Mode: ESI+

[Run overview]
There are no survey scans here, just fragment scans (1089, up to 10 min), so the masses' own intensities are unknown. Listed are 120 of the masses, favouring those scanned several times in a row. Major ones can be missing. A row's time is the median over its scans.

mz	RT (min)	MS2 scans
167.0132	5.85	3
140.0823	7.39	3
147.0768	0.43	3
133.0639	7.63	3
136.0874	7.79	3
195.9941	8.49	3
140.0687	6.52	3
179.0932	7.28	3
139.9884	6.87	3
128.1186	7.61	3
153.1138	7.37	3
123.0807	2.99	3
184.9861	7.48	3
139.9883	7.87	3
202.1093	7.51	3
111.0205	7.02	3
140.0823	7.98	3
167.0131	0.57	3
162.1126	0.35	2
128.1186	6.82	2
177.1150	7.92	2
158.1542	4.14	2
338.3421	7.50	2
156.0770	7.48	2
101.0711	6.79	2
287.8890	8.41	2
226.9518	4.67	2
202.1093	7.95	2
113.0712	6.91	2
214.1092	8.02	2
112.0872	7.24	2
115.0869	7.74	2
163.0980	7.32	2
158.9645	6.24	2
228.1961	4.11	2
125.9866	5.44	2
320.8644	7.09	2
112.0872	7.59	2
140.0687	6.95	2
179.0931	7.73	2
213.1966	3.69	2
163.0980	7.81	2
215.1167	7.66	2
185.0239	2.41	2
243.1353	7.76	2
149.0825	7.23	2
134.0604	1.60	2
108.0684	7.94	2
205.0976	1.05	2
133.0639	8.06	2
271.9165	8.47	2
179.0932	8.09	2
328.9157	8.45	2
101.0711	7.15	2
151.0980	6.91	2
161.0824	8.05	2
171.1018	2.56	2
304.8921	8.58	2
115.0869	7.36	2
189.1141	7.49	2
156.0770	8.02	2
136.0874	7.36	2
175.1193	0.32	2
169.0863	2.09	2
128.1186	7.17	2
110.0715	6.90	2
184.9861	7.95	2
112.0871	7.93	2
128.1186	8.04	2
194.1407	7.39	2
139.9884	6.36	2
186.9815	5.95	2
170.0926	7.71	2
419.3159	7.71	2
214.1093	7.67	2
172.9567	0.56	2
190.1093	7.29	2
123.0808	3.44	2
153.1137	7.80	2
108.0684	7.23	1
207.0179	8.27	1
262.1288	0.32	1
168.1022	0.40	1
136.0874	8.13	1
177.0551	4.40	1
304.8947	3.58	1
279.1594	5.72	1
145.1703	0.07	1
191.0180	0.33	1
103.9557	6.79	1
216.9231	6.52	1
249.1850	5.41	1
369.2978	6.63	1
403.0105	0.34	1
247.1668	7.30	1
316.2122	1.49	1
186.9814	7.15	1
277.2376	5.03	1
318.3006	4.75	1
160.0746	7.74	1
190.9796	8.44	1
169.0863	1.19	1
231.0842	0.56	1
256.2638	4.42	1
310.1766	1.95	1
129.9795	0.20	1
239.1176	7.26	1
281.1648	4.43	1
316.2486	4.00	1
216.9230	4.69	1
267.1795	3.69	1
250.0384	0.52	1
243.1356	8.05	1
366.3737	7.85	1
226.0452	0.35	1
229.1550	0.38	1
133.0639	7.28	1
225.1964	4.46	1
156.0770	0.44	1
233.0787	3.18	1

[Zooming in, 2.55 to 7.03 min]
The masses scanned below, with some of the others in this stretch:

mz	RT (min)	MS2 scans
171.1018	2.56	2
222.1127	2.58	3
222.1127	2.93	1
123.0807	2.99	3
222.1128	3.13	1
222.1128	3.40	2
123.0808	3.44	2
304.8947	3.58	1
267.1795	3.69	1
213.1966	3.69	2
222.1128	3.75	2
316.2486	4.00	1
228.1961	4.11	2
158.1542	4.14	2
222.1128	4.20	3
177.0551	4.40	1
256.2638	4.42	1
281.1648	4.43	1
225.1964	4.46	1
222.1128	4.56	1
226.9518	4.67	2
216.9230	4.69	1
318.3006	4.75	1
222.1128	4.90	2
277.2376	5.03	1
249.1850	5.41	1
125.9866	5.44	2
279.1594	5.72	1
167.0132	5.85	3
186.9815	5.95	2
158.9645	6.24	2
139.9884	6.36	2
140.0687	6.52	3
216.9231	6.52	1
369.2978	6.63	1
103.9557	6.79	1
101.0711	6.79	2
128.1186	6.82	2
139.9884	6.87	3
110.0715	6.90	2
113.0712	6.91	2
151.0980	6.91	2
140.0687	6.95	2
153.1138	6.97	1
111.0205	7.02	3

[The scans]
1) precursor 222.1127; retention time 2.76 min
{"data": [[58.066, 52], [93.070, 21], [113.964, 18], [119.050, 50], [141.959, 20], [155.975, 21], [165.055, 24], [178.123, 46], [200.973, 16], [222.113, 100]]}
Ion formula C12H16NO3+; adduct and structure open.
Annotated peaks: m/z 58.066 C3H8N+; m/z 93.070 C7H9+; m/z 119.050 C8H7O+; m/z 165.055 C9H9O3+; m/z 178.123 C11H16NO+; m/z 222.113 precursor

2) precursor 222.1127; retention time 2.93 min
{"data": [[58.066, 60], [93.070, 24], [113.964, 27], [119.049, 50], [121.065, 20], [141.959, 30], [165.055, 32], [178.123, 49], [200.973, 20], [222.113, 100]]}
Ion formula C12H16NO3+; adduct and structure open.
Annotated peaks: m/z 58.066 C3H8N+; m/z 93.070 C7H9+; m/z 119.049 C8H7O+; m/z 121.065 C8H9O+; m/z 165.055 C9H9O3+; m/z 178.123 C11H16NO+; m/z 222.113 precursor

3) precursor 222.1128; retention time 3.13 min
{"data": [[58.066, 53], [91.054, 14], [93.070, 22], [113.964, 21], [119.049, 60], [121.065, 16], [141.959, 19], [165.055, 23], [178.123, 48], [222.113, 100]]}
Ion formula C12H16NO3+; adduct and structure open.
Annotated peaks: m/z 58.066 C3H8N+; m/z 91.054 C7H7+; m/z 93.070 C7H9+; m/z 119.049 C8H7O+; m/z 121.065 C8H9O+; m/z 165.055 C9H9O3+; m/z 178.123 C11H16NO+; m/z 222.113 precursor

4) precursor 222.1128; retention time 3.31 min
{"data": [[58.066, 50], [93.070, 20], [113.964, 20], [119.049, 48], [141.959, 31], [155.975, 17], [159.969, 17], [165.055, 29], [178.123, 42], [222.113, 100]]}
Ion formula C12H16NO3+; adduct and structure open.
Annotated peaks: m/z 58.066 C3H8N+; m/z 93.070 C7H9+; m/z 119.049 C8H7O+; m/z 165.055 C9H9O3+; m/z 178.123 C11H16NO+; m/z 222.113 precursor

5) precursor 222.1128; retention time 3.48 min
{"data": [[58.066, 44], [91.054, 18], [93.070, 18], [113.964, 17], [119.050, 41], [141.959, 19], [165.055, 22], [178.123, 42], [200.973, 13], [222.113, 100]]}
Ion formula C12H16NO3+; adduct and structure open.
Annotated peaks: m/z 58.066 C3H8N+; m/z 91.054 C7H7+; m/z 93.070 C7H9+; m/z 119.050 C8H7O+; m/z 165.055 C9H9O3+; m/z 178.123 C11H16NO+; m/z 222.113 precursor

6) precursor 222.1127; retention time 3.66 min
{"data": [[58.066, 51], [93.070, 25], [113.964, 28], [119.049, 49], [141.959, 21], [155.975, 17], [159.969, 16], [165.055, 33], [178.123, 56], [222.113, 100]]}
Ion formula C12H16NO3+; adduct and structure open.
Annotated peaks: m/z 58.066 C3H8N+; m/z 93.070 C7H9+; m/z 119.049 C8H7O+; m/z 165.055 C9H9O3+; m/z 178.123 C11H16NO+; m/z 222.113 precursor

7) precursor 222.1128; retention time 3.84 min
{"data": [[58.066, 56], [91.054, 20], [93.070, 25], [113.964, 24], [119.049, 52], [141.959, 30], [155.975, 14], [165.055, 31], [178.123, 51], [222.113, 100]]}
Ion formula C12H16NO3+; adduct and structure open.
Annotated peaks: m/z 58.066 C3H8N+; m/z 91.054 C7H7+; m/z 93.070 C7H9+; m/z 119.049 C8H7O+; m/z 165.055 C9H9O3+; m/z 178.123 C11H16NO+; m/z 222.113 precursor

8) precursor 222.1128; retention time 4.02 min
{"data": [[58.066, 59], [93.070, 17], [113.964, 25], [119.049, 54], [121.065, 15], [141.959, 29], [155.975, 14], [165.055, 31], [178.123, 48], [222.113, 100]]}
Ion formula C12H16NO3+; adduct and structure open.
Annotated peaks: m/z 58.066 C3H8N+; m/z 93.070 C7H9+; m/z 119.049 C8H7O+; m/z 121.065 C8H9O+; m/z 165.055 C9H9O3+; m/z 178.123 C11H16NO+; m/z 222.113 precursor

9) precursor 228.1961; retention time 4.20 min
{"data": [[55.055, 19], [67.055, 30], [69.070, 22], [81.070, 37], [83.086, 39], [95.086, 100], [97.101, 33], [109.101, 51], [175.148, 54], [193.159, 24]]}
Ion formula C13H26NO2+; adduct and structure open. Class: Fatty Acyls.
Annotated peaks: m/z 55.055 C4H7+; m/z 67.055 C5H7+; m/z 69.070 C5H9+; m/z 81.070 C6H9+; m/z 83.086 C6H11+; m/z 95.086 C7H11+; m/z 97.101 C7H13+; m/z 109.101 C8H13+; m/z 175.148 C13H19+; m/z 193.159 C13H21O+

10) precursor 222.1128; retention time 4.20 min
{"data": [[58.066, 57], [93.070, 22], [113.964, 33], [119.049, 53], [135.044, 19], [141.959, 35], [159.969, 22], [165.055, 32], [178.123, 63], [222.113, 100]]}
Ion formula C12H16NO3+; adduct and structure open.
Annotated peaks: m/z 58.066 C3H8N+; m/z 93.070 C7H9+; m/z 119.049 C8H7O+; m/z 135.044 C8H7O2+; m/z 165.055 C9H9O3+; m/z 178.123 C11H16NO+; m/z 222.113 precursor

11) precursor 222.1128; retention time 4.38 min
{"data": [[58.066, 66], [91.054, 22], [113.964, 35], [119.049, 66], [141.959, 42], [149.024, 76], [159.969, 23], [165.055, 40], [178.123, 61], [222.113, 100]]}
Ion formula C12H16NO3+; adduct and structure open.
Ranked candidates for C12H16NO3 [M]+: C[N+](C)(C)CC(=O)c1ccc(C(=O)O)cc1 (in silico), p=0.10; [2-(1,3-benzodioxol-5-yl)-2-oxoethyl]-trimethylazanium, C[N+](C)(C)CC(=O)c1ccc2c(c1)OCO2, p=0.03; none of these, p=0.87
Annotated peaks: m/z 58.066 C3H8N+; m/z 91.054 C7H7+; m/z 119.049 C8H7O+; m/z 149.024 C8H5O3+; m/z 165.055 C9H9O3+; m/z 178.123 C11H16NO+; m/z 222.113 precursor

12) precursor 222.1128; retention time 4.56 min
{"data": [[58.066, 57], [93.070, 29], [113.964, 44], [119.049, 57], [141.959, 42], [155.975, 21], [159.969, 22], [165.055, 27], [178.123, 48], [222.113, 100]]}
Ion formula C12H16NO3+; adduct and structure open.
Annotated peaks: m/z 58.066 C3H8N+; m/z 93.070 C7H9+; m/z 119.049 C8H7O+; m/z 165.055 C9H9O3+; m/z 178.123 C11H16NO+; m/z 222.113 precursor

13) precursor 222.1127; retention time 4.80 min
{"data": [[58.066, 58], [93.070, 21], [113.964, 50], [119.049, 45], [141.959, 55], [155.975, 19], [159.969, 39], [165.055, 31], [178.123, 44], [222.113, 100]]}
Ion formula C12H16NO3+; adduct and structure open.
Annotated peaks: m/z 58.066 C3H8N+; m/z 93.070 C7H9+; m/z 119.049 C8H7O+; m/z 165.055 C9H9O3+; m/z 178.123 C11H16NO+; m/z 222.113 precursor

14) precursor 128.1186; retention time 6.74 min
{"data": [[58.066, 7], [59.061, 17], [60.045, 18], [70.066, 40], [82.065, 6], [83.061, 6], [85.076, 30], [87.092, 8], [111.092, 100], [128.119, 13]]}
Ion formula C6H14N3+; adduct and structure open.
Ranked candidates for C6H13N3 [M+H]+: 2-(2-methyl-4,5-dihydroimidazol-1-yl)ethanamine, CC1=NCCN1CCN, p=0.10; none of these, p=0.90
Annotated peaks: m/z 58.066 C3H8N+; m/z 59.061 C2H7N2+; m/z 70.066 C4H8N+; m/z 82.065 C5H8N+; m/z 83.061 C4H7N2+; m/z 85.076 C4H9N2+; m/z 87.092 C4H11N2+; m/z 111.092 C6H11N2+; m/z 128.119 precursor

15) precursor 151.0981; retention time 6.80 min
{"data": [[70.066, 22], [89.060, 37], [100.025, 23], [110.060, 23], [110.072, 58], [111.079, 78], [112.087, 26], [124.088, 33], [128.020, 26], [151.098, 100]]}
Ion formula C7H11N4+; adduct and structure open.
Annotated peaks: m/z 70.066 C4H8N+; m/z 110.072 C5H8N3+; m/z 112.087 C5H10N3+; m/z 124.088 C6H10N3+; m/z 151.098 precursor

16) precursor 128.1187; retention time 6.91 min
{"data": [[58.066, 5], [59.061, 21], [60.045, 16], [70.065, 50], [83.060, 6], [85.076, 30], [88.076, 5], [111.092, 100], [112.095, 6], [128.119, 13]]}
Ion formula C6H14N3+; adduct and structure open.
Ranked candidates for C6H13N3 [M+H]+: 2-(2-methyl-4,5-dihydroimidazol-1-yl)ethanamine, CC1=NCCN1CCN, p=0.10; none of these, p=0.90
Annotated peaks: m/z 58.066 C3H8N+; m/z 59.061 C2H7N2+; m/z 70.065 C4H8N+; m/z 83.060 C4H7N2+; m/z 85.076 C4H9N2+; m/z 111.092 C6H11N2+; m/z 128.119 precursor

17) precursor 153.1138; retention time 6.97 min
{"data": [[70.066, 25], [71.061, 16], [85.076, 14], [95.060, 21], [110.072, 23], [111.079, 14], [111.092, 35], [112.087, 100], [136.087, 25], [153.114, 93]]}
Ion formula C7H13N4+; adduct and structure open.
Annotated peaks: m/z 70.066 C4H8N+; m/z 71.061 C3H7N2+; m/z 85.076 C4H9N2+; m/z 95.060 C5H7N2+; m/z 110.072 C5H8N3+; m/z 111.092 C6H11N2+; m/z 112.087 C5H10N3+; m/z 136.087 C7H10N3+; m/z 153.114 precursor

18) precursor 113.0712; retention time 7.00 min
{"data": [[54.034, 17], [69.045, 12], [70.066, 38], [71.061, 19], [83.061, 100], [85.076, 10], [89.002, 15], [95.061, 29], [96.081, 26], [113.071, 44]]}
Ion formula C5H9N2O+; adduct and structure open.
Annotated peaks: m/z 54.034 C3H4N+; m/z 69.045 C3H5N2+; m/z 70.066 C4H8N+; m/z 71.061 C3H7N2+; m/z 83.061 C4H7N2+; m/z 85.076 C4H9N2+; m/z 95.061 C5H7N2+; m/z 113.071 precursor

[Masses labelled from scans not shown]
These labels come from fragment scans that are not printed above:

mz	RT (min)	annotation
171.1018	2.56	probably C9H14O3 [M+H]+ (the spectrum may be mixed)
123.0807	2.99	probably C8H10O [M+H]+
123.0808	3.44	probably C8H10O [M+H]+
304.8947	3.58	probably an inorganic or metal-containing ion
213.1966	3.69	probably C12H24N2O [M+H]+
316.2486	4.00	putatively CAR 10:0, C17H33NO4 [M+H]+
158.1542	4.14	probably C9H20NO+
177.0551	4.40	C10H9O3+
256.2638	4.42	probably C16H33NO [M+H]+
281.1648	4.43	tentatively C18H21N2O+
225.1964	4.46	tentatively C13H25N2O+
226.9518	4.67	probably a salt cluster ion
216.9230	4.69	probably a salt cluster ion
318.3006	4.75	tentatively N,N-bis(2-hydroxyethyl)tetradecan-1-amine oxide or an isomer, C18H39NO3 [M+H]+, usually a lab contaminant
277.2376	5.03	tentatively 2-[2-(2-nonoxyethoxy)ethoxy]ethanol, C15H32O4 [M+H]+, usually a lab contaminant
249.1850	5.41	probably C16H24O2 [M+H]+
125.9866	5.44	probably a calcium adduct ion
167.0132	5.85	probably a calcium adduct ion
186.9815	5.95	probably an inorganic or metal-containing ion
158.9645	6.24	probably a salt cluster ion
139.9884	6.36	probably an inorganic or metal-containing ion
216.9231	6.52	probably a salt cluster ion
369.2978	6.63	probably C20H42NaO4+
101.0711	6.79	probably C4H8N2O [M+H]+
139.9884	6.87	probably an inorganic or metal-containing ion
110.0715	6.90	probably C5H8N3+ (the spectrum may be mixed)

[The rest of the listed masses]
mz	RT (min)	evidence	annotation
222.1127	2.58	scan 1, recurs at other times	C12H16NO3+ (perhaps background, or a peak's tail)
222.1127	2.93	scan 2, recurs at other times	C12H16NO3+ (perhaps background, or a peak's tail)
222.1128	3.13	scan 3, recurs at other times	C12H16NO3+ (perhaps background, or a peak's tail)
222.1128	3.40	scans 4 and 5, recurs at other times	C12H16NO3+ (perhaps background, or a peak's tail)
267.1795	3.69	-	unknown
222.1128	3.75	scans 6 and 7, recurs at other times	C12H16NO3+ (perhaps background, or a peak's tail)
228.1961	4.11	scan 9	C13H26NO2+
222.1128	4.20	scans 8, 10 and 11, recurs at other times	C12H16NO3+ (perhaps background, or a peak's tail)
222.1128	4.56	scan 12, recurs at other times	C12H16NO3+ (perhaps background, or a peak's tail)
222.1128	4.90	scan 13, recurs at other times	C12H16NO3+ (perhaps background, or a peak's tail)
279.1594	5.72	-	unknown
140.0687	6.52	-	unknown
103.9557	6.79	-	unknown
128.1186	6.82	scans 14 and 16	C6H14N3+
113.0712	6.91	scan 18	C5H9N2O+
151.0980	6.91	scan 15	C7H11N4+
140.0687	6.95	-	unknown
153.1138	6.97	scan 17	C7H13N4+
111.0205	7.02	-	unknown